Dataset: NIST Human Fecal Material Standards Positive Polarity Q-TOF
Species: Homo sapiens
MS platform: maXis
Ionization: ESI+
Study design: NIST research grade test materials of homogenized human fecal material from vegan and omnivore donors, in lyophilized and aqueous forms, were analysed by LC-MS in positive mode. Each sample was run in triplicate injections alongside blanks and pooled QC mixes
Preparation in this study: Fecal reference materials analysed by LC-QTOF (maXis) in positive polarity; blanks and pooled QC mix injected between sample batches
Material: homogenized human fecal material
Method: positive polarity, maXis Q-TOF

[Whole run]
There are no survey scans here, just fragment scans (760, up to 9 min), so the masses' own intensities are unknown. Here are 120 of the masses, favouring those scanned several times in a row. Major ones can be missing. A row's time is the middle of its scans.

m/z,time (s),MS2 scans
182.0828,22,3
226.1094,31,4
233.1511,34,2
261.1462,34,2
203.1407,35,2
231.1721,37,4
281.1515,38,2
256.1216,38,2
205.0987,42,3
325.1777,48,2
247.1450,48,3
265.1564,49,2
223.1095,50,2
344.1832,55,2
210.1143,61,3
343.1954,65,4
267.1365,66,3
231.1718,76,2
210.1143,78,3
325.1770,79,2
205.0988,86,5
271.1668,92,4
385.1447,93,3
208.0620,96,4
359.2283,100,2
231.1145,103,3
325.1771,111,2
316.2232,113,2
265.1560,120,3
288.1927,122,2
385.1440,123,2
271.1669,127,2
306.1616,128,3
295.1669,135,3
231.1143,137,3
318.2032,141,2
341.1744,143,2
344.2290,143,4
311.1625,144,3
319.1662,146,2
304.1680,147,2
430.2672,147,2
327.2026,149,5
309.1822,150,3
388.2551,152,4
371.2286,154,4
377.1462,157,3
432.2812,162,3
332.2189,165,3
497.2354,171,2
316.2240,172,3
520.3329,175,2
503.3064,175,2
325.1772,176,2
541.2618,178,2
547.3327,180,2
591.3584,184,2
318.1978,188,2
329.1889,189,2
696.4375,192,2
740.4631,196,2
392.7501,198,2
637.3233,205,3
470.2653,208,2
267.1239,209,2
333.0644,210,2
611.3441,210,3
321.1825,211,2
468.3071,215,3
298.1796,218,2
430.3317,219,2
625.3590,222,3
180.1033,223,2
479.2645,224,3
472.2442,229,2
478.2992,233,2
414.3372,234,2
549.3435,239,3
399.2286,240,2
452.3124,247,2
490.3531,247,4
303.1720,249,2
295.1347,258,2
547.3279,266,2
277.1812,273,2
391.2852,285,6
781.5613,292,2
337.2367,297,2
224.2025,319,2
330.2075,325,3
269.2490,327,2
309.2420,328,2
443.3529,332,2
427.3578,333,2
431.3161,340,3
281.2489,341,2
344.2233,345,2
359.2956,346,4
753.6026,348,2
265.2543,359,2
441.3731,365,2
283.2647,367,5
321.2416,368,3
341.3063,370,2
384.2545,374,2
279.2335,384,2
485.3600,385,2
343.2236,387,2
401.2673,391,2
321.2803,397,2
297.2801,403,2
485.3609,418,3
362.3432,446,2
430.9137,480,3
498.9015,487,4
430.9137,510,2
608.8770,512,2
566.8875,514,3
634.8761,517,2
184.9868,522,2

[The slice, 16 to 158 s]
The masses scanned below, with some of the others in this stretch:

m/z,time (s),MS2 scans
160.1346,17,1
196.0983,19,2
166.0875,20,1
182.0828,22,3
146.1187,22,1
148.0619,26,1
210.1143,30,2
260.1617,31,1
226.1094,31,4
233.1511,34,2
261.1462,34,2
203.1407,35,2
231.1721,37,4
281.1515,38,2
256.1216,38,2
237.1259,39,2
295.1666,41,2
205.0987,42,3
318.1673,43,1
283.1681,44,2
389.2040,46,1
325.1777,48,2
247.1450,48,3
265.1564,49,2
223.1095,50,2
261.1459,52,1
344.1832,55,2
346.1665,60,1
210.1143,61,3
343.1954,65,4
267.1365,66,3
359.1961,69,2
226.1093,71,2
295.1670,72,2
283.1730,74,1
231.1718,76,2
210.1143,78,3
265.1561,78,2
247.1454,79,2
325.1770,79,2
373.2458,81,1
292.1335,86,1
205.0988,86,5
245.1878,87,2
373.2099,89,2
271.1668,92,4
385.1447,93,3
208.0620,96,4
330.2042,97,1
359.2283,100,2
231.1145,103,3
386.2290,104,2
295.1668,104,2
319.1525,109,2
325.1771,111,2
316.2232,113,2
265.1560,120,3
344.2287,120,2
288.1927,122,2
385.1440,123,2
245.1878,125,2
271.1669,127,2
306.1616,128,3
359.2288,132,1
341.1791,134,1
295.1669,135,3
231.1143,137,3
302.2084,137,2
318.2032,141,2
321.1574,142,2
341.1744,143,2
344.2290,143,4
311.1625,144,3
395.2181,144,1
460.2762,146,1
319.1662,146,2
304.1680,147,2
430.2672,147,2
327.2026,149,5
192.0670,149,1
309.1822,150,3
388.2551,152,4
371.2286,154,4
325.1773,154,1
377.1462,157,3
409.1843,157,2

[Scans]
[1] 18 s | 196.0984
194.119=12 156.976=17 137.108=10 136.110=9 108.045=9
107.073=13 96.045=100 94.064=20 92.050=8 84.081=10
Ion C10H14NO3+, likely [M+H]+ of C10H13NO3; structure open.

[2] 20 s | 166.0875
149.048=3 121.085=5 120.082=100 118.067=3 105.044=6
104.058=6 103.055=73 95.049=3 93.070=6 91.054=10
[M+H]+, C9H11NO2, NC(Cc1ccccc1)C(=O)O, Phenylalanine [level 2]. Belongs to Carboxylic acids and derivatives.

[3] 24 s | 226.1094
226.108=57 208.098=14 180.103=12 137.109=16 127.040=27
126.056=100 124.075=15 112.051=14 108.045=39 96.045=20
Peaks explained: 127.040 C6H7O3+, 126.056 C6H8NO2+, 108.045 C6H6NO+, 96.045 C5H6NO+. Ion C11H16NO4+, likely [M+H]+ of C11H15NO4; structure open.

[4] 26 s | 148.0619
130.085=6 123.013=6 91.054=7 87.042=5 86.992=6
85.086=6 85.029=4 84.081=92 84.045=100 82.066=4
Best structure, with high confidence: glutamic acid, NC(CCC(=O)O)C(=O)O (C5H9NO4, [M+H]+). Class: Carboxylic acids and derivatives.
Structure candidates for C5H9NO4 [M+H]+, most likely first:
glutamic acid, NC(CCC(=O)O)C(=O)O (0.95)
other (0.05)

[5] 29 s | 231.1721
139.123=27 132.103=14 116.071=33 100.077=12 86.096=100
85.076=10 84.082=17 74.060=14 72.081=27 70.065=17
Ion C11H23N2O3+, likely [M+H]+ of C11H22N2O3; structure open. Class: Carboxylic acids and derivatives.
Structure candidates for C11H22N2O3 [M+H]+, most likely first:
2-(5-aminopentanoylamino)-4-methylpentanoic acid, CC(C)CC(NC(=O)CCCCN)C(=O)O (0.21)
Valylleucine, CC(C)CC(NC(=O)C(N)C(C)C)C(=O)O (0.03)
other (0.76)

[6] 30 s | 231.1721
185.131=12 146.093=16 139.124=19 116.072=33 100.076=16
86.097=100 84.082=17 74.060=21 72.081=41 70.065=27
Assigned product ions: 116.072 C5H10NO2+, 86.097 C5H12N+, 72.081 C4H10N+. Ion C11H23N2O3+, likely [M+H]+ of C11H22N2O3; structure open. Class: Carboxylic acids and derivatives.
Structure candidates for C11H22N2O3 [M+H]+, most likely first:
ValylIsoleucine, CCC(C)C(NC(=O)C(N)C(C)C)C(=O)O (0.06)
Leucylvaline, CC(C)CC(N)C(=O)NC(C(=O)O)C(C)C (0.06)
Valylleucine, CC(C)CC(NC(=O)C(N)C(C)C)C(=O)O (0.03)
other (0.85)

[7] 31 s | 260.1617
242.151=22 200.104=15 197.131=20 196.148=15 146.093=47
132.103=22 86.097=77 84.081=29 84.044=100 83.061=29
Ion C11H22N3O4+, likely [M+H]+ of C11H21N3O4; structure open. Class: Carboxylic acids and derivatives.
Structure candidates for C11H21N3O4 [M+H]+, most likely first:
Gln-Ile, CCC(C)C(NC(=O)C(N)CCC(N)=O)C(=O)O (0.10)
other (0.90)

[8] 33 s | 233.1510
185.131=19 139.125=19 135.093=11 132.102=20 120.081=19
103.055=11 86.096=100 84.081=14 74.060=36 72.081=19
Ion C10H21N2O4+, likely [M+H]+ of C10H20N2O4; structure open. Class: Carboxylic acids and derivatives.
Structure candidates for C10H20N2O4 [M+H]+, most likely first:
Threonylleucine, CC(C)CC(NC(=O)C(N)C(C)O)C(=O)O (0.07)
Thr-Ile, CCC(C)C(NC(=O)C(N)C(C)O)C(=O)O (0.06)
other (0.87)

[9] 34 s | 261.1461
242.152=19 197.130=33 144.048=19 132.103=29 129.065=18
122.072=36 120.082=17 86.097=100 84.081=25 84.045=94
Fragment formulas: 197.130 C10H17N2O2+, 132.103 C6H14NO2+, 86.097 C5H12N+, 84.045 C4H6NO+. Ion C11H21N2O5+, likely [M+H]+ of C11H20N2O5; structure open. Class: Carboxylic acids and derivatives.
Structure candidates for C11H20N2O5 [M+H]+, most likely first:
gamma-Glutamylleucine, CC(C)CC(NC(=O)CCC(N)C(=O)O)C(=O)O (0.14)
gamma-Glu-Ile, CCC(C)C(NC(=O)CCC(N)C(=O)O)C(=O)O (0.08)
Glu-Leu, CC(C)CC(NC(=O)C(N)CCC(=O)O)C(=O)O (0.05)
other (0.73)

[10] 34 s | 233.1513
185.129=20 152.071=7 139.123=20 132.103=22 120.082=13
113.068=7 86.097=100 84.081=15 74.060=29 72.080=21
Fragments: 86.097 C5H12N+, 74.060 C3H8NO+. Tentatively Thr-Ile, CCC(C)C(NC(=O)C(N)C(C)O)C(=O)O or a related isomer (C10H20N2O4, [M+H]+). Class: Carboxylic acids and derivatives.
Structure candidates for C10H20N2O4 [M+H]+, most likely first:
Thr-Ile, CCC(C)C(NC(=O)C(N)C(C)O)C(=O)O (0.06)
Threonylleucine, CC(C)CC(NC(=O)C(N)C(C)O)C(=O)O (0.05)
other (0.89)

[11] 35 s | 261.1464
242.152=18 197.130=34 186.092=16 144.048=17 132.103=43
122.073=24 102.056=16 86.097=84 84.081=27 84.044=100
Ion C11H21N2O5+, likely [M+H]+ of C11H20N2O5; structure open. Class: Carboxylic acids and derivatives.
Structure candidates for C11H20N2O5 [M+H]+, most likely first:
Glu-Leu, CC(C)CC(NC(=O)C(N)CCC(=O)O)C(=O)O (0.15)
gamma-Glu-Ile, CCC(C)C(NC(=O)CCC(N)C(=O)O)C(=O)O (0.09)
2-[[(4S)-4-amino-4-carboxybutanoyl]amino]hexanoic acid, CCCCC(NC(=O)CCC(N)C(=O)O)C(=O)O (0.06)
2-[[(2S)-2-aminohexanoyl]amino]pentanedioic acid, CCCCC(N)C(=O)NC(CCC(=O)O)C(=O)O (0.05)
glutamylisoleucine, CCC(C)C(NC(=O)C(N)CCC(=O)O)C(=O)O (0.04)
other (0.61)

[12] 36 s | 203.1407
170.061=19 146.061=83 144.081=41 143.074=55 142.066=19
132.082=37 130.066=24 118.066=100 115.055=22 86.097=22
Tentatively Ala-Leu, CC(C)CC(NC(=O)C(C)N)C(=O)O or a related isomer (C9H18N2O3, [M+H]+). Some main peaks are unassigned, so the spectrum may be mixed.

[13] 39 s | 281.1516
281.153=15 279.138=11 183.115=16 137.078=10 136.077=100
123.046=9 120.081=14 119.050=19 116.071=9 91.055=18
[M+H]+ of C14H20N2O4; probably Tyrosyl-Valine, CC(C)C(NC(=O)C(N)Cc1ccc(O)cc1)C(=O)O or a near isomer. Class: Carboxylic acids and derivatives.
Structure candidates for C14H20N2O4 [M+H]+, most likely first:
Tyrosyl-Valine, CC(C)C(NC(=O)C(N)Cc1ccc(O)cc1)C(=O)O (0.49)
Val-Tyr, CC(C)C(N)C(=O)NC(Cc1ccc(O)cc1)C(=O)O (0.04)
other (0.47)

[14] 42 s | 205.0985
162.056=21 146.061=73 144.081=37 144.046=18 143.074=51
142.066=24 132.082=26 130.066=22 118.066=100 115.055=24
Level 2: Tryptophan | C11H12N2O2 | [M+H]+ | NC(Cc1c[nH]c2ccccc12)C(=O)O. Belongs to Organoheterocyclic compounds / Indoles and derivatives.

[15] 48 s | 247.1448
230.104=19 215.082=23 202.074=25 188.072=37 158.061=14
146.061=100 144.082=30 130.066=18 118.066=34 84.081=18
The ion is C14H19N2O2+.

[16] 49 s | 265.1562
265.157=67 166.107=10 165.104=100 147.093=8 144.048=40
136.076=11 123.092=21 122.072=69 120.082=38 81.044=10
The ion is C14H21N2O3+. Another ion of the same compound would help confirm this.

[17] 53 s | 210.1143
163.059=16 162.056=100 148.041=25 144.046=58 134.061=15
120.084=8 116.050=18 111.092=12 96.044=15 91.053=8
Assigned product ions: 162.056 C9H8NO2+, 148.041 C8H6NO2+, 144.046 C9H6NO+. The ion is C11H16NO3+.

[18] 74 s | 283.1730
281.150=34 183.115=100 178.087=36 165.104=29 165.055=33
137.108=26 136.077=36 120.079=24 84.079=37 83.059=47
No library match. Formula: undetermined.

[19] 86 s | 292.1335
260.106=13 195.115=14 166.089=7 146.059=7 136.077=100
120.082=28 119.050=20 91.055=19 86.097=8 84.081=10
Tentative composition C14H18N3O4+. A better scan would help confirm this.
Structure candidates for C14H17N3O4 [M+H]+, most likely first:
NC(CO)C(=O)NC(Cc1c[nH]c2ccccc12)C(=O)O (0.27)
other (0.73)

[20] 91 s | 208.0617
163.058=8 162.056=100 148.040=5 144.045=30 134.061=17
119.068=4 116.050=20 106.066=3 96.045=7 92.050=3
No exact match. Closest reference: 2-oxo-1,2,3,4-tetrahydroquinoline-4-carboxylic acid, O=C1CC(C(=O)O)c2ccccc2N1 ([M+H]+ 192.0655), shifted by +15.9949 (+O). Ion C10H10NO4+, neutral C10H9NO4. The link is tentative.

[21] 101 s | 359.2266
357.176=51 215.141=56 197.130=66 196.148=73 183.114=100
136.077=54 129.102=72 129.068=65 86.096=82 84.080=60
Tentatively Gln-Val-Leu, CC(C)CC(NC(=O)C(NC(=O)C(N)CCC(N)=O)C(C)C)C(=O)O or a related isomer (C16H30N4O5, [M+H]+). A better scan would help confirm this.

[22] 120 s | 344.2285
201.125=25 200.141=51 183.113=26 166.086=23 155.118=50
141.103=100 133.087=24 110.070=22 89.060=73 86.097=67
Tentative composition C14H34NO8+. This spectrum alone may not be enough to confirm it.

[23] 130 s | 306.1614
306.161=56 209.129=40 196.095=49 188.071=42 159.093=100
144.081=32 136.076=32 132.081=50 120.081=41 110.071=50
Tentative composition C19H20N3O+.
Structure candidates for C19H19N3O [M+H]+, most likely first:
NC(Cc1c[nH]c2ccccc12)C(=O)N1CCc2ccccc21 (0.34)
other (0.66)

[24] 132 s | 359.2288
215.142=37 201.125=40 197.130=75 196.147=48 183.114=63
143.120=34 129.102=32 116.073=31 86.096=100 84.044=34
Tentatively Gln-Val-Leu, CC(C)CC(NC(=O)C(NC(=O)C(N)CCC(N)=O)C(C)C)C(=O)O or a related isomer (C16H30N4O5, [M+H]+).

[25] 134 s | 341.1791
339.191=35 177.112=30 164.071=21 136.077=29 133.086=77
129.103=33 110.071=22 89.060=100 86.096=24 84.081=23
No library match. Formula: undetermined. Fragments with one fitting formula: 89.060 C4H9O2+, 86.096 C5H12N+, 84.081 C5H10N+. Commonly read as 89.060 (polyethylene glycol unit), 86.096 (leucine or isoleucine immonium), 84.081 (lysine or pipecolate immonium), though other structures fit.

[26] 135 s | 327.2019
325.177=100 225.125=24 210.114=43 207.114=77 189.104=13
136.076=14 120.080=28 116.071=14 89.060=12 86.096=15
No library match. Formula: undetermined. Fragments with one fitting formula: 116.071 C5H10NO2+, 89.060 C4H9O2+, 86.096 C5H12N+.

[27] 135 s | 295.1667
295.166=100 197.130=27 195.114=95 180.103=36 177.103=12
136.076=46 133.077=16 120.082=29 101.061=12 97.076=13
Fragment formulas: 195.114 C10H15N2O2+, 180.103 C10H14NO2+, 136.076 C8H10NO+. Ion C15H23N2O4+, likely [M+H]+ of C15H22N2O4; structure open.
Structure candidates for C15H22N2O4 [M+H]+, most likely first:
H-Tyr-Ile-OH, CCC(C)C(NC(=O)C(N)Cc1ccc(O)cc1)C(=O)O (0.16)
other (0.84)

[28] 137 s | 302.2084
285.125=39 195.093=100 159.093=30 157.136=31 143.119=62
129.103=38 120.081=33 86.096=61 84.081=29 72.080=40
Ion C14H28N3O4+, likely [M+H]+ of C14H27N3O4; structure open. A better scan would help confirm this.
Structure candidates for C14H27N3O4 [M+H]+, most likely first:
Ala-Leu-Val, CC(C)CC(NC(=O)C(C)N)C(=O)NC(C(=O)O)C(C)C (0.10)
Ala-Ile-Val, CCC(C)C(NC(=O)C(C)N)C(=O)NC(C(=O)O)C(C)C (0.09)
other (0.81)

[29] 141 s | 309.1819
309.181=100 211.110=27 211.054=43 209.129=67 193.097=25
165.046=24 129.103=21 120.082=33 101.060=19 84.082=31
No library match. Formula: undetermined. Fragments with one fitting formula: 84.082 C5H10N+. Commonly read as 84.082 (lysine or pipecolate immonium), though other structures fit.

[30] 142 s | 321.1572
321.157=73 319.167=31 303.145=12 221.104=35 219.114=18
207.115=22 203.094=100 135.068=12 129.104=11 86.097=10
Peaks explained: 303.145 C15H19N4O3+, 221.104 C10H13N4O2+, 219.114 C12H15N2O2+, 207.115 C11H15N2O2+, 203.094 C10H11N4O+, 129.104 C6H13N2O+. Tentative composition C15H21N4O4+.

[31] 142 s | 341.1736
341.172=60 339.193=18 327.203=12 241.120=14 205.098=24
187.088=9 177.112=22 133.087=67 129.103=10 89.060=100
Tentative composition C16H25N2O6+.

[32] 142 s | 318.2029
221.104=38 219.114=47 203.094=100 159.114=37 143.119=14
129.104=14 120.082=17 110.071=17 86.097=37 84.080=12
Assigned ions: 219.114 C12H15N2O2+, 203.094 C9H15O5+, 159.114 C7H15N2O2+. Ion C14H28N3O5+, likely [M+H]+ of C14H27N3O5; structure open.

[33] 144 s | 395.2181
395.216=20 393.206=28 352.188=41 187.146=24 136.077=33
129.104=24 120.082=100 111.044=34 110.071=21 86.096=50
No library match. Formula: undetermined. Fragments with one fitting formula: 86.096 C5H12N+. Commonly read as 86.096 (leucine or isoleucine immonium), though other structures fit.

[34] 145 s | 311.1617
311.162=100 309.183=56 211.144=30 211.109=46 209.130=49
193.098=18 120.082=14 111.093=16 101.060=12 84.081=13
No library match. Formula: undetermined. Fragments with one fitting formula: 84.081 C5H10N+. Commonly read as 84.081 (lysine or pipecolate immonium), though other structures fit.

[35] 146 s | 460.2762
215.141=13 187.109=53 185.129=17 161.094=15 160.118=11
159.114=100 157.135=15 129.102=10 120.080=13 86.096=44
Ion C20H38N5O7+, likely [M+H]+ of C20H37N5O7; structure open. Class: Carboxylic acids and derivatives.
Structure candidates for C20H37N5O7 [M+H]+, most likely first:
CC(C)CC(NC(=O)C(NC(=O)C(N)CO)C(C)C)C(=O)NC(C)C(=O)NC(C)C(=O)O (in silico) (0.08)
CC(C)CC(NC(=O)C(C)NC(=O)C(NC(=O)C(N)CO)C(C)C)C(=O)NC(C)C(=O)O (in silico) (0.04)
other (0.88)

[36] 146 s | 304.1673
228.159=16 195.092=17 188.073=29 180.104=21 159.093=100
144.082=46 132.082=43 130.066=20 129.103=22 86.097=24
Tentatively tryptophylvaline, CC(C)C(NC(=O)C(N)Cc1c[nH]c2ccccc12)C(=O)O or a related isomer (C16H21N3O3, [M+H]+). Class: Carboxylic acids and derivatives.

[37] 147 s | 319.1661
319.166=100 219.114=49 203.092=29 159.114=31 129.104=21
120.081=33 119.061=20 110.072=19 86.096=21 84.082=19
Tentative composition C17H23N2O4+. This spectrum alone may not be enough to confirm it.

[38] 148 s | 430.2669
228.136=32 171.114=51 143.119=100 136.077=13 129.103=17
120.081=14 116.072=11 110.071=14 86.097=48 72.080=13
Assigned product ions: 228.136 C10H18N3O3+, 171.114 C8H15N2O2+, 143.119 C7H15N2O+, 86.097 C5H12N+. Ion C19H36N5O6+, likely [M+H]+ of C19H35N5O6; structure open.

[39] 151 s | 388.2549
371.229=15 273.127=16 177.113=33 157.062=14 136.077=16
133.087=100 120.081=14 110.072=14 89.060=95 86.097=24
Assigned product ions: 133.087 C6H13O3+, 89.060 C4H9O2+. The ion is C16H38NO9+. Class: Organooxygen compounds.

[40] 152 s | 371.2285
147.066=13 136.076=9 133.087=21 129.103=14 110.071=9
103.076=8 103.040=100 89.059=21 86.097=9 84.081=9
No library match. Formula: undetermined. Fragments with one fitting formula: 103.040 C4H7O3+, 89.059 C4H9O2+, 86.097 C5H12N+, 84.081 C5H10N+. Commonly read as 89.059 (polyethylene glycol unit), though other structures fit.

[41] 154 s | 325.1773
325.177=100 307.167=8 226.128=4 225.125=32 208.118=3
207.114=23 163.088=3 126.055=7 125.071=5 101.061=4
Tentative composition C16H25N2O5+. A better scan would help confirm this.

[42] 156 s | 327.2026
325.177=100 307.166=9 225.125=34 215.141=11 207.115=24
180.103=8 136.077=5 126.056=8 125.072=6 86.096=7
Tentative composition C14H31O8+. A better scan would help confirm this. Some main peaks are unassigned, so the spectrum may be mixed.

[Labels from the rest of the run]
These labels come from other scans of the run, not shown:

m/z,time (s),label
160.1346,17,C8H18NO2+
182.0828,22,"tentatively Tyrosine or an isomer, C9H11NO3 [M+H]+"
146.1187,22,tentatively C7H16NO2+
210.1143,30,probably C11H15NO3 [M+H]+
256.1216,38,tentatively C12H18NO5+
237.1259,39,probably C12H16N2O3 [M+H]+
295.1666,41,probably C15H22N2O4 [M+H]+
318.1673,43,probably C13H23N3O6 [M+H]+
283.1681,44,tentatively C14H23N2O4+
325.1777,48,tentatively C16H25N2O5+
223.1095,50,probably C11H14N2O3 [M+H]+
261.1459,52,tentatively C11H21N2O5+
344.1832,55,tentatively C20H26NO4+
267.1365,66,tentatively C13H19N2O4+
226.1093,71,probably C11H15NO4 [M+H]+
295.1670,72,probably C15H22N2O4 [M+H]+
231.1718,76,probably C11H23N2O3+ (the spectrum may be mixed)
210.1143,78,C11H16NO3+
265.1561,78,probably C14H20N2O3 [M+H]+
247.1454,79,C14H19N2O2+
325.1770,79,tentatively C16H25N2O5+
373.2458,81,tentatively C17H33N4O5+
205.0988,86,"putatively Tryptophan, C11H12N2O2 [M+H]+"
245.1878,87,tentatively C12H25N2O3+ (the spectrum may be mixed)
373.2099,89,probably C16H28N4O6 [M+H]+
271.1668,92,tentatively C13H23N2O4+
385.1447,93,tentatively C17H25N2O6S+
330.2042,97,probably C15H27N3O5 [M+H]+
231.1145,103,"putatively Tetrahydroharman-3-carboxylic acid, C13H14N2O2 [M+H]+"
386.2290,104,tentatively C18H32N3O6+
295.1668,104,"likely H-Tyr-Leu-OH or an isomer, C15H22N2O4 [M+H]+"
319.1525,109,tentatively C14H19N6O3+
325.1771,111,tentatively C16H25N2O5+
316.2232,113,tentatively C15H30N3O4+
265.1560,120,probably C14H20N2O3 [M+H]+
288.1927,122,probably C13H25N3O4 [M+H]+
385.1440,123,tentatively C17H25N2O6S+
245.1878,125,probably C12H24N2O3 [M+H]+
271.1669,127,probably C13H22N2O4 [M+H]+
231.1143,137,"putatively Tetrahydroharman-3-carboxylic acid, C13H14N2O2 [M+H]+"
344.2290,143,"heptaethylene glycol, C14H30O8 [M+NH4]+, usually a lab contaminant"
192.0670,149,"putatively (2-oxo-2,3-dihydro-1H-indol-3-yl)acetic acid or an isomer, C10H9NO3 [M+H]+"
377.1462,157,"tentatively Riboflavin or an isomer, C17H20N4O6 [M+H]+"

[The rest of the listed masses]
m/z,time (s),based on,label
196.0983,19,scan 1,probably C10H13NO3 [M+H]+
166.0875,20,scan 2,"putatively Phenylalanine, C9H11NO2 [M+H]+"
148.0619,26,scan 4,"glutamic acid, C5H9NO4 [M+H]+"
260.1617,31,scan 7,probably C11H21N3O4 [M+H]+
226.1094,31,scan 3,probably C11H15NO4 [M+H]+
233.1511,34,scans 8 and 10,"tentatively Thr-Ile or an isomer, C10H20N2O4 [M+H]+"
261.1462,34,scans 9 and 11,probably C11H20N2O5 [M+H]+
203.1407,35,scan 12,"tentatively Ala-Leu or an isomer, C9H18N2O3 [M+H]+ (the spectrum may be mixed)"
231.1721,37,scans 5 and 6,probably C11H22N2O3 [M+H]+
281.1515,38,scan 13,"likely Tyrosyl-Valine or an isomer, C14H20N2O4 [M+H]+"
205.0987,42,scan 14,"putatively Tryptophan, C11H12N2O2 [M+H]+"
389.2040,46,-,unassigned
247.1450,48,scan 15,C14H19N2O2+
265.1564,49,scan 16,probably C14H21N2O3+
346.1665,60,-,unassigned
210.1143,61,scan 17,C11H16NO3+
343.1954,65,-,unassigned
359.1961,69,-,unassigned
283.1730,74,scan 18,unassigned
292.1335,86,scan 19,tentatively C14H18N3O4+
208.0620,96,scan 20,probably C10H9NO4 [M+H]+
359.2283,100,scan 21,"tentatively Gln-Val-Leu or an isomer, C16H30N4O5 [M+H]+"
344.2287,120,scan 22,tentatively C14H34NO8+
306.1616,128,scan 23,tentatively C19H20N3O+
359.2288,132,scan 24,"tentatively Gln-Val-Leu or an isomer, C16H30N4O5 [M+H]+"
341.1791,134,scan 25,unassigned
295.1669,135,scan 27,probably C15H22N2O4 [M+H]+
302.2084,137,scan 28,probably C14H27N3O4 [M+H]+
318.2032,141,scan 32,probably C14H27N3O5 [M+H]+
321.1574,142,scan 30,tentatively C15H21N4O4+
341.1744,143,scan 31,tentatively C16H25N2O6+
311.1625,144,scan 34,unassigned
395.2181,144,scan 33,unassigned
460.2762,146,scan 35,probably C20H37N5O7 [M+H]+
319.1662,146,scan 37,tentatively C17H23N2O4+
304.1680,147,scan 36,"tentatively tryptophylvaline or an isomer, C16H21N3O3 [M+H]+"
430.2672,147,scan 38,probably C19H35N5O6 [M+H]+
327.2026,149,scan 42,"tentatively C14H31O8+ (the spectrum may be mixed), in a PEG-type series, so probably a contaminant"
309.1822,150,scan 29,unassigned
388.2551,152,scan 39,C16H38NO9+
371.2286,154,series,"probably an ethoxylated polymer, one of a series with steps of C2H4O"
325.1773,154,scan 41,tentatively C16H25N2O5+
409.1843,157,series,"probably an ethoxylated polymer, one of a series with steps of C2H4O"